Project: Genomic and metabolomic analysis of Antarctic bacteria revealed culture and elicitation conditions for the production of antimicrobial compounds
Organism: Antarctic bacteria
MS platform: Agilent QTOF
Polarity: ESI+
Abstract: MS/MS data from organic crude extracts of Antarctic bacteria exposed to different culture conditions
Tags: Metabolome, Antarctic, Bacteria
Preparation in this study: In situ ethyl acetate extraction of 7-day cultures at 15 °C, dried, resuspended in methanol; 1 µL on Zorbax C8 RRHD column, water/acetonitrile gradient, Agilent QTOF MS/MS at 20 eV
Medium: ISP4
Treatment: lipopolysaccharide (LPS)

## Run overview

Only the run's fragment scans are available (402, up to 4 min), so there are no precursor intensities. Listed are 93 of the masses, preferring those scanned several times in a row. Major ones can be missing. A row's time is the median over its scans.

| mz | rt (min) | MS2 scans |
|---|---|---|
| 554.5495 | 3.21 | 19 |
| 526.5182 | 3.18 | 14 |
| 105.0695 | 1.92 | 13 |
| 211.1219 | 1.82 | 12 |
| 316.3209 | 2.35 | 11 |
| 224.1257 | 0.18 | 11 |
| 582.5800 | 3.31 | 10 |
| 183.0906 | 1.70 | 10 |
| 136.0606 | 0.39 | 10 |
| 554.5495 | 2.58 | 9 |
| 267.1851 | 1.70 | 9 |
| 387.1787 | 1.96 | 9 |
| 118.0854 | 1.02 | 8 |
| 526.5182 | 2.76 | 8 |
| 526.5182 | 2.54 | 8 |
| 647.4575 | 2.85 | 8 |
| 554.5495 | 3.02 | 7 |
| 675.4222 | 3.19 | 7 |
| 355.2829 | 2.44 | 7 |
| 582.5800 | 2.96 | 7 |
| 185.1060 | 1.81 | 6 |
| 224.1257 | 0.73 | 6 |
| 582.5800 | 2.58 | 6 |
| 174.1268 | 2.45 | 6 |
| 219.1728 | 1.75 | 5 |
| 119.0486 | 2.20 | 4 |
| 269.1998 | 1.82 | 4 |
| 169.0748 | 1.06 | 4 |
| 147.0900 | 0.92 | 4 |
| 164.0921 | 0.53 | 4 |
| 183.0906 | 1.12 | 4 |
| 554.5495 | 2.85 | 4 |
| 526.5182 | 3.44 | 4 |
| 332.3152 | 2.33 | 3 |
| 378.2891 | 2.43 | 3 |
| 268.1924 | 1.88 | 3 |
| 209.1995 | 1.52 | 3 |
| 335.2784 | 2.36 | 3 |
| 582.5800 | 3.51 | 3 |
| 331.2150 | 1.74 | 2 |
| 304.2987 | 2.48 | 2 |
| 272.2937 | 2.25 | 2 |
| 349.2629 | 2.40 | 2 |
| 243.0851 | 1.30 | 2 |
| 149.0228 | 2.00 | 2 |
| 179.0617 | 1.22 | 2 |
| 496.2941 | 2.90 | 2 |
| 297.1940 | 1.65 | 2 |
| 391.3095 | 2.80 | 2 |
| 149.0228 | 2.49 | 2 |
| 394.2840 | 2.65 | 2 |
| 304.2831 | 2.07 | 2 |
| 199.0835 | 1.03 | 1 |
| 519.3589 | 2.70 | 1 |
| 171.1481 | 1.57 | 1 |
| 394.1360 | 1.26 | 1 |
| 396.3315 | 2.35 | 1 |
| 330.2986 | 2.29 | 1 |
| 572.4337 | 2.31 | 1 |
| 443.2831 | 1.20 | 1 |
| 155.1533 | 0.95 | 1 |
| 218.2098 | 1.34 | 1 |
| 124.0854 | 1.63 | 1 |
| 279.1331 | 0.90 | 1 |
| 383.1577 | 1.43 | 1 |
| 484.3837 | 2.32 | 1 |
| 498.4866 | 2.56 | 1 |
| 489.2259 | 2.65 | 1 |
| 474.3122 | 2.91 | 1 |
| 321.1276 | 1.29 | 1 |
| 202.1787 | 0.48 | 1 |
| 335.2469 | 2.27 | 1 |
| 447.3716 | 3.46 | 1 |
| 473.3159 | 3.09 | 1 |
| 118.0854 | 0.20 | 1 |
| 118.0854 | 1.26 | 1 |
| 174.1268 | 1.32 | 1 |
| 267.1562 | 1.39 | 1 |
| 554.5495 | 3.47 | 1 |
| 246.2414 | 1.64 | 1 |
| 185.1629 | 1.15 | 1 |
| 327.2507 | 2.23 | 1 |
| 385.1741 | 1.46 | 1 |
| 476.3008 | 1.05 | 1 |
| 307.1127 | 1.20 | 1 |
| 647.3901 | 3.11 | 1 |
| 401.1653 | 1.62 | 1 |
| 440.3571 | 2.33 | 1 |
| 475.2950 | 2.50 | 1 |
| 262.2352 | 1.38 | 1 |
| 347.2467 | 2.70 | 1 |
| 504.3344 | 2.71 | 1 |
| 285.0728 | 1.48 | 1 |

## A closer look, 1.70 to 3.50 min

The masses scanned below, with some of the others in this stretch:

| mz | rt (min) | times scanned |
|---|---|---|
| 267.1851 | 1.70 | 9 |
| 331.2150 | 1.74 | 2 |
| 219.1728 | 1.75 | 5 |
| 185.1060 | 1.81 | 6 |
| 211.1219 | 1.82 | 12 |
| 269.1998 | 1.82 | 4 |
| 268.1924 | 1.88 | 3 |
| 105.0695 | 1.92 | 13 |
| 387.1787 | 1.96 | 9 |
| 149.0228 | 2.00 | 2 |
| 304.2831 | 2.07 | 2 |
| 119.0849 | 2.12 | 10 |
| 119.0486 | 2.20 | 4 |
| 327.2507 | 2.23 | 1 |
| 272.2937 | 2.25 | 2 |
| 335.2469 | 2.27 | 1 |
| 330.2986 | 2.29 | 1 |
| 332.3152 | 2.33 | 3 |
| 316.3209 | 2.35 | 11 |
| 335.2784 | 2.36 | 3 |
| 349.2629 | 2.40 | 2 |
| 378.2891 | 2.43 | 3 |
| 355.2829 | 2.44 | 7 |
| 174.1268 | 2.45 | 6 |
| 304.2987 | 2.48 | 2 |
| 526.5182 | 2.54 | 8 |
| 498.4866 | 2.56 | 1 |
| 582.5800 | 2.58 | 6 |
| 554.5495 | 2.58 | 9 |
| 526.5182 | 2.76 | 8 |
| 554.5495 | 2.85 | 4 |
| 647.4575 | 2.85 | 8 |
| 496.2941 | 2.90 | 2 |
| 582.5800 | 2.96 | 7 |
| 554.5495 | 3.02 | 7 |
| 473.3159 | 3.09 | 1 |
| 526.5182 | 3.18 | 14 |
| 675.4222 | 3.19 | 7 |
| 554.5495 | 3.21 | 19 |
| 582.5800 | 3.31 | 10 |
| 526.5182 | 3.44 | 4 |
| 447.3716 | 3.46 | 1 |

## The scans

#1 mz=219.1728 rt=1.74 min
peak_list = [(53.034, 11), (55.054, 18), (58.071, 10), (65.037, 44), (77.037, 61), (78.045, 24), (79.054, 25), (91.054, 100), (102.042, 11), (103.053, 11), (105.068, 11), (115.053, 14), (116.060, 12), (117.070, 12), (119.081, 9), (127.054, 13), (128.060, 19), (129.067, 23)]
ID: Ion formula C15H23O+; adduct and structure open. Estimated probability 0.99.
Peaks:
  117.070 = C9H9+
  115.053 = C9H7+
  105.068 = C8H9+
  103.053 = C8H7+
  91.054 = C7H7+
  79.054 = C6H7+
  77.037 = C6H5+
  65.037 = C5H5+
  55.054 = C4H7+

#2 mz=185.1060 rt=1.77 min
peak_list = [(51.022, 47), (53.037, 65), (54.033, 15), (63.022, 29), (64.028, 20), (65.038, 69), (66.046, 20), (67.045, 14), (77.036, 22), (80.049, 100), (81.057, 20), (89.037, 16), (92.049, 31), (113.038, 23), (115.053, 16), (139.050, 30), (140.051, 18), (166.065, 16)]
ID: Ion C12H13N2+, likely [M+H]+ of C12H12N2; structure open. Estimated probability 0.97.
Peaks:
  115.053 = C9H7+
  113.038 = C9H5+
  92.049 = C6H6N+
  89.037 = C7H5+
  80.049 = C5H6N+
  65.038 = C5H5+
  63.022 = C5H3+
  54.033 = C3H4N+
  53.037 = C4H5+
  51.022 = C4H3+

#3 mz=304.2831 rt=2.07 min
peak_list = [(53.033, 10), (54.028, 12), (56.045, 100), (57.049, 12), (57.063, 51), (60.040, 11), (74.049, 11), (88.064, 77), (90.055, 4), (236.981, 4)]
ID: Best ion formula, uncertain: C17H38NO3+. This scan alone may not settle the call. Much of the strong signal is not assigned to this ion.

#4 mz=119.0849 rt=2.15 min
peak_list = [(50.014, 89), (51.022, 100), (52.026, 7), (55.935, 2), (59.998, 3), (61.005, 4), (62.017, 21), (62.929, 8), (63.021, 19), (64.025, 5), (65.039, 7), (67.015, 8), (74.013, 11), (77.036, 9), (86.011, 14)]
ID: Ion formula C9H11+; adduct and structure open. This scan alone may not settle the call. Estimated probability 0.97.
Peaks:
  65.039 = C5H5+
  63.021 = C5H3+
  51.022 = C4H3+

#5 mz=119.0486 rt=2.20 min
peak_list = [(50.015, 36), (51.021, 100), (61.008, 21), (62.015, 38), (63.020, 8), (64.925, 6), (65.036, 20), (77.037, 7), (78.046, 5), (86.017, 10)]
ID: Ion formula C8H7O+; adduct and structure open. This scan alone may not settle the call. Much of the strong signal is not assigned to this ion.

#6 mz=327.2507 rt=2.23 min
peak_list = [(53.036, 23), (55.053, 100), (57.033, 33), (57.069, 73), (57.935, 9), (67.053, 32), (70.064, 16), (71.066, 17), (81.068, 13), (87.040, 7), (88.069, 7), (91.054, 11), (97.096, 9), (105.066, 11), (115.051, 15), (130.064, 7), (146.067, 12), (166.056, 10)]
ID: Fragments with one fitting formula: 70.064 C4H8N+, 57.069 C4H9+, 57.033 C3H5O+, 55.053 C4H7+.

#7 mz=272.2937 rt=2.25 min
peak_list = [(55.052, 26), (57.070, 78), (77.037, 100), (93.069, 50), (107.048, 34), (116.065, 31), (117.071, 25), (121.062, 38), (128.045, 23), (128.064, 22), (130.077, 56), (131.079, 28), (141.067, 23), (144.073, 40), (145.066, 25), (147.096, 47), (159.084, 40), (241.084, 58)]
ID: Best ion formula, uncertain: C17H38NO+. Much of the strong signal is not assigned to this ion.

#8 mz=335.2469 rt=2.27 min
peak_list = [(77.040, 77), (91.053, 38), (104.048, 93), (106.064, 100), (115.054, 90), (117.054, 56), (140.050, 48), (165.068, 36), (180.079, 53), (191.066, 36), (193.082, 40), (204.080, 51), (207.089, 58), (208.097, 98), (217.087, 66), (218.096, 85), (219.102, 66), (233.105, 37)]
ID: Best ion formula, uncertain: C23H31N2+. Estimated probability 0.68.
Possible structures (probability):
  Emopamil, CC(C)C(C#N)(CCCN(C)CCc1ccccc1)c1ccccc1 as [M+H]+, p=7%
  isopropamide, CC(C)[N+](C)(CCC(C(=N)[O-])(c1ccccc1)c1ccccc1)C(C)C as [M+H-H2O]+, p=4%
  something else, p=89%
Peaks:
  207.089 = C14H11N2+
  180.079 = C13H10N+
  165.068 = C13H9+
  140.050 = C10H6N+
  115.054 = C9H7+
  106.064 = C7H8N+
  104.048 = C7H6N+
  91.053 = C7H7+
  77.040 = C6H5+

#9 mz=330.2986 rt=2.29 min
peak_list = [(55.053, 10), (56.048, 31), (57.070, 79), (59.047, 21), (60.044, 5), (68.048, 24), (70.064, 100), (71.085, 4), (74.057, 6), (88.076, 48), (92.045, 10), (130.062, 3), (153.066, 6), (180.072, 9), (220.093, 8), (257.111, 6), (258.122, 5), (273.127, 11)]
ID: Ion C19H40NO3+, likely [M+H]+ of C19H39NO3; structure open. Estimated probability 0.86.
Peaks:
  88.076 = C4H10NO+
  71.085 = C5H11+
  70.064 = C4H8N+
  68.048 = C4H6N+
  60.044 = C2H6NO+
  57.070 = C4H9+
  56.048 = C3H6N+
  55.053 = C4H7+

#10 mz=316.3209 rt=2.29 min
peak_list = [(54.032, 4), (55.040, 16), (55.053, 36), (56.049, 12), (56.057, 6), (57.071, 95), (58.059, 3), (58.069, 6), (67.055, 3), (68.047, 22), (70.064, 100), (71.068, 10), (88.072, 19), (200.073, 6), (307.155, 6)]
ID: Tentatively 2-[2-hydroxyethyl(pentadecyl)amino]ethanol, CCCCCCCCCCCCCCCN(CCO)CCO or a related isomer (C19H41NO2, [M+H]+). Estimated probability 0.56.
Peaks:
  70.064 = C4H8N+
  57.071 = C4H9+
  56.049 = C3H6N+
  55.053 = C4H7+

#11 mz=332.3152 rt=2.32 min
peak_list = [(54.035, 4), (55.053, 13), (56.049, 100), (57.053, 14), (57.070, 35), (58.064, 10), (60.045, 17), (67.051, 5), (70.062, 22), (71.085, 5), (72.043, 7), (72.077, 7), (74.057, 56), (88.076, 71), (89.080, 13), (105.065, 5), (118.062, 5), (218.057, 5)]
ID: Ion formula C19H42NO3+; adduct and structure open. Estimated probability 0.96. Class: Organonitrogen compounds.
Possible structures for C19H41NO3 [M+H]+ (probability):
  CCCCCCCCCCCCCCC[N+]([O-])(CCO)CCO (in silico), p=13%
  2-[3-dodecoxypropyl(2-hydroxyethyl)amino]ethanol, CCCCCCCCCCCCOCCCN(CCO)CCO, p=4%
  CCCCCCCCCCCCCCOCN(CCO)CCO (in silico), p=3%
  something else, p=80%
Peaks:
  88.076 = C4H10NO+
  72.043 = C3H6NO+
  71.085 = C5H11+
  60.045 = C2H6NO+
  58.064 = C3H8N+
  57.070 = C4H9+
  56.049 = C3H6N+
  55.053 = C4H7+
  54.035 = C3H4N+

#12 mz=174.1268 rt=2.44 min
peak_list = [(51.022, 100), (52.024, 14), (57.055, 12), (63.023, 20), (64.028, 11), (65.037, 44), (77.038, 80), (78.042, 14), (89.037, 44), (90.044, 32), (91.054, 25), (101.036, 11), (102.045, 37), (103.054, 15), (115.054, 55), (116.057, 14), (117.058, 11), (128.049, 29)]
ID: Ion formula C12H16N+; adduct and structure open. Estimated probability 1.00.
Peaks:
  115.054 = C9H7+
  103.054 = C8H7+
  91.054 = C7H7+
  89.037 = C7H5+
  77.038 = C6H5+
  65.037 = C5H5+
  63.023 = C5H3+
  51.022 = C4H3+

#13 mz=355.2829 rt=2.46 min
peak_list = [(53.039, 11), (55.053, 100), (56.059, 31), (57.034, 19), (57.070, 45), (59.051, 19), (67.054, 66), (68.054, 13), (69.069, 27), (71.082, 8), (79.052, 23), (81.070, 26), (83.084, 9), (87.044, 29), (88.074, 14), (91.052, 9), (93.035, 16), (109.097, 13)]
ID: Ion formula C21H39O4+; adduct and structure open. Estimated probability 1.00.
Peaks:
  93.035 = C6H5O+
  91.052 = C7H7+
  87.044 = C4H7O2+
  83.084 = C6H11+
  81.070 = C6H9+
  69.069 = C5H9+
  67.054 = C5H7+
  57.070 = C4H9+
  57.034 = C3H5O+
  55.053 = C4H7+
  53.039 = C4H5+

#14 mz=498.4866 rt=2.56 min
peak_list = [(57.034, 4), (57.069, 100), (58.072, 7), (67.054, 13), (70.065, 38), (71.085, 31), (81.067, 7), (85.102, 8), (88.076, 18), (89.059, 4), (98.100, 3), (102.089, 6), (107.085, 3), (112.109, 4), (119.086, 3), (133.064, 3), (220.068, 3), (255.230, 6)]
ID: Ion formula C31H64NO3+; adduct and structure open. Estimated probability 0.93.
Peaks:
  255.230 = C16H31O2+
  85.102 = C6H13+
  71.085 = C5H11+
  67.054 = C5H7+
  57.069 = C4H9+

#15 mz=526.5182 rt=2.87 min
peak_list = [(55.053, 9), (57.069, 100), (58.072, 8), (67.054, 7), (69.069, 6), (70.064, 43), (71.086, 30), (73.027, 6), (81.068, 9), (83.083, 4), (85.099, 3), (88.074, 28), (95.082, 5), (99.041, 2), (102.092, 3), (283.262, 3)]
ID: Ion formula C33H68NO3+; adduct and structure open. Estimated probability 0.96.
Peaks:
  81.068 = C6H9+
  73.027 = C3H5O2+
  71.086 = C5H11+
  69.069 = C5H9+
  67.054 = C5H7+
  57.069 = C4H9+
  55.053 = C4H7+

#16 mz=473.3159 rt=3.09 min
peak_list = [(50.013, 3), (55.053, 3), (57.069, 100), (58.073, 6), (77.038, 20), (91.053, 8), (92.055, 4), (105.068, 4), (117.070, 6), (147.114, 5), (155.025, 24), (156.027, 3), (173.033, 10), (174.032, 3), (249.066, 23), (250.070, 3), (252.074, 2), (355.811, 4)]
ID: Ion C29H46O3P+, likely [M+H]+ of C29H45O3P; structure open. Estimated probability 0.97. Class: Benzene and substituted derivatives.
Peaks:
  249.066 = C13H14O3P+
  117.070 = C9H9+
  105.068 = C8H9+
  91.053 = C7H7+
  77.038 = C6H5+
  57.069 = C4H9+

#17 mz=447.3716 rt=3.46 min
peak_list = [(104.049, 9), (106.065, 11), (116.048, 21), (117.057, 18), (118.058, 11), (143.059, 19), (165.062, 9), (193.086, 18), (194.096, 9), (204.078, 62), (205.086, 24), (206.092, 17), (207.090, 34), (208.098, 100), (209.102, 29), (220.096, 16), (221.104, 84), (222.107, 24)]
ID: Ion C31H47N2+, likely [M+H]+ of C31H46N2; structure open. Estimated probability 0.93.
Peaks:
  221.104 = C15H13N2+
  207.090 = C14H11N2+
  204.078 = C15H10N+
  194.096 = C14H12N+
  143.059 = C9H7N2+
  116.048 = C8H6N+
  106.065 = C7H8N+
  104.049 = C7H6N+

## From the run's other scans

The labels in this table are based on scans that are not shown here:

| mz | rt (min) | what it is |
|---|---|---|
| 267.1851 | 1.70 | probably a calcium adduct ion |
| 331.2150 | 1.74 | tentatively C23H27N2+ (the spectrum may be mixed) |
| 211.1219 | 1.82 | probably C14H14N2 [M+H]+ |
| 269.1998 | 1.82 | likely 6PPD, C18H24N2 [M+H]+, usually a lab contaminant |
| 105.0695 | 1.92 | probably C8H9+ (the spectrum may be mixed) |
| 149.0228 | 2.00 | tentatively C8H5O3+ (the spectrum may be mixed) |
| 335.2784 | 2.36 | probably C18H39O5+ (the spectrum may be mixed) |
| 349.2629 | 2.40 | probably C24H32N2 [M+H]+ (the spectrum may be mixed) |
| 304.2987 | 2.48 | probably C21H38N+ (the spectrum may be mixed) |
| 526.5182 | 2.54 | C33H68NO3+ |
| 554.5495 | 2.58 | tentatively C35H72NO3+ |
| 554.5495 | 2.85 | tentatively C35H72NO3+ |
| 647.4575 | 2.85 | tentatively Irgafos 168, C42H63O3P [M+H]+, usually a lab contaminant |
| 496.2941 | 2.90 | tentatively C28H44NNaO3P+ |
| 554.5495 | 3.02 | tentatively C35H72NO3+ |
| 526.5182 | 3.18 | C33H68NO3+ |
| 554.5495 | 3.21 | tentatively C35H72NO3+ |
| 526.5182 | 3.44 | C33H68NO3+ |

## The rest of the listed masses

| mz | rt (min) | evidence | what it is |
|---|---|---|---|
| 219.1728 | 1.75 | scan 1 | C15H23O+ |
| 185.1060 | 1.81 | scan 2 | probably C12H12N2 [M+H]+ |
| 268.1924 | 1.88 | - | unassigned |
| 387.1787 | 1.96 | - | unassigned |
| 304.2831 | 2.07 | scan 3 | tentatively C17H38NO3+ (the spectrum may be mixed) |
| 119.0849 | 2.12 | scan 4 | probably C9H11+ |
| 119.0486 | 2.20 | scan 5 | probably C8H7O+ (the spectrum may be mixed) |
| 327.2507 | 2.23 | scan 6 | unassigned |
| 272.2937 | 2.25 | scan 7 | tentatively C17H38NO+ (the spectrum may be mixed) |
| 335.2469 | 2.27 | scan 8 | tentatively C23H31N2+ |
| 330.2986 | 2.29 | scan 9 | probably C19H39NO3 [M+H]+ |
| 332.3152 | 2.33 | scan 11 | C19H42NO3+ |
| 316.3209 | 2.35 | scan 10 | tentatively 2-[2-hydroxyethyl(pentadecyl)amino]ethanol or an isomer, C19H41NO2 [M+H]+, usually a lab contaminant |
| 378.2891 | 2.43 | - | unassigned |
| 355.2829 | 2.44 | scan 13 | C21H39O4+ |
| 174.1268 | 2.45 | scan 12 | C12H16N+ |
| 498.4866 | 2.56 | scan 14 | C31H64NO3+ |
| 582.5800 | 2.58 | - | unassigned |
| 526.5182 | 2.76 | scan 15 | C33H68NO3+ |
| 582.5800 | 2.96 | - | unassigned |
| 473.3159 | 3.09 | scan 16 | probably C29H45O3P [M+H]+ |
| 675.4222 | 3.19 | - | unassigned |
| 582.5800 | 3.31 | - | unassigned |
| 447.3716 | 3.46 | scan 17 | probably C31H46N2 [M+H]+ |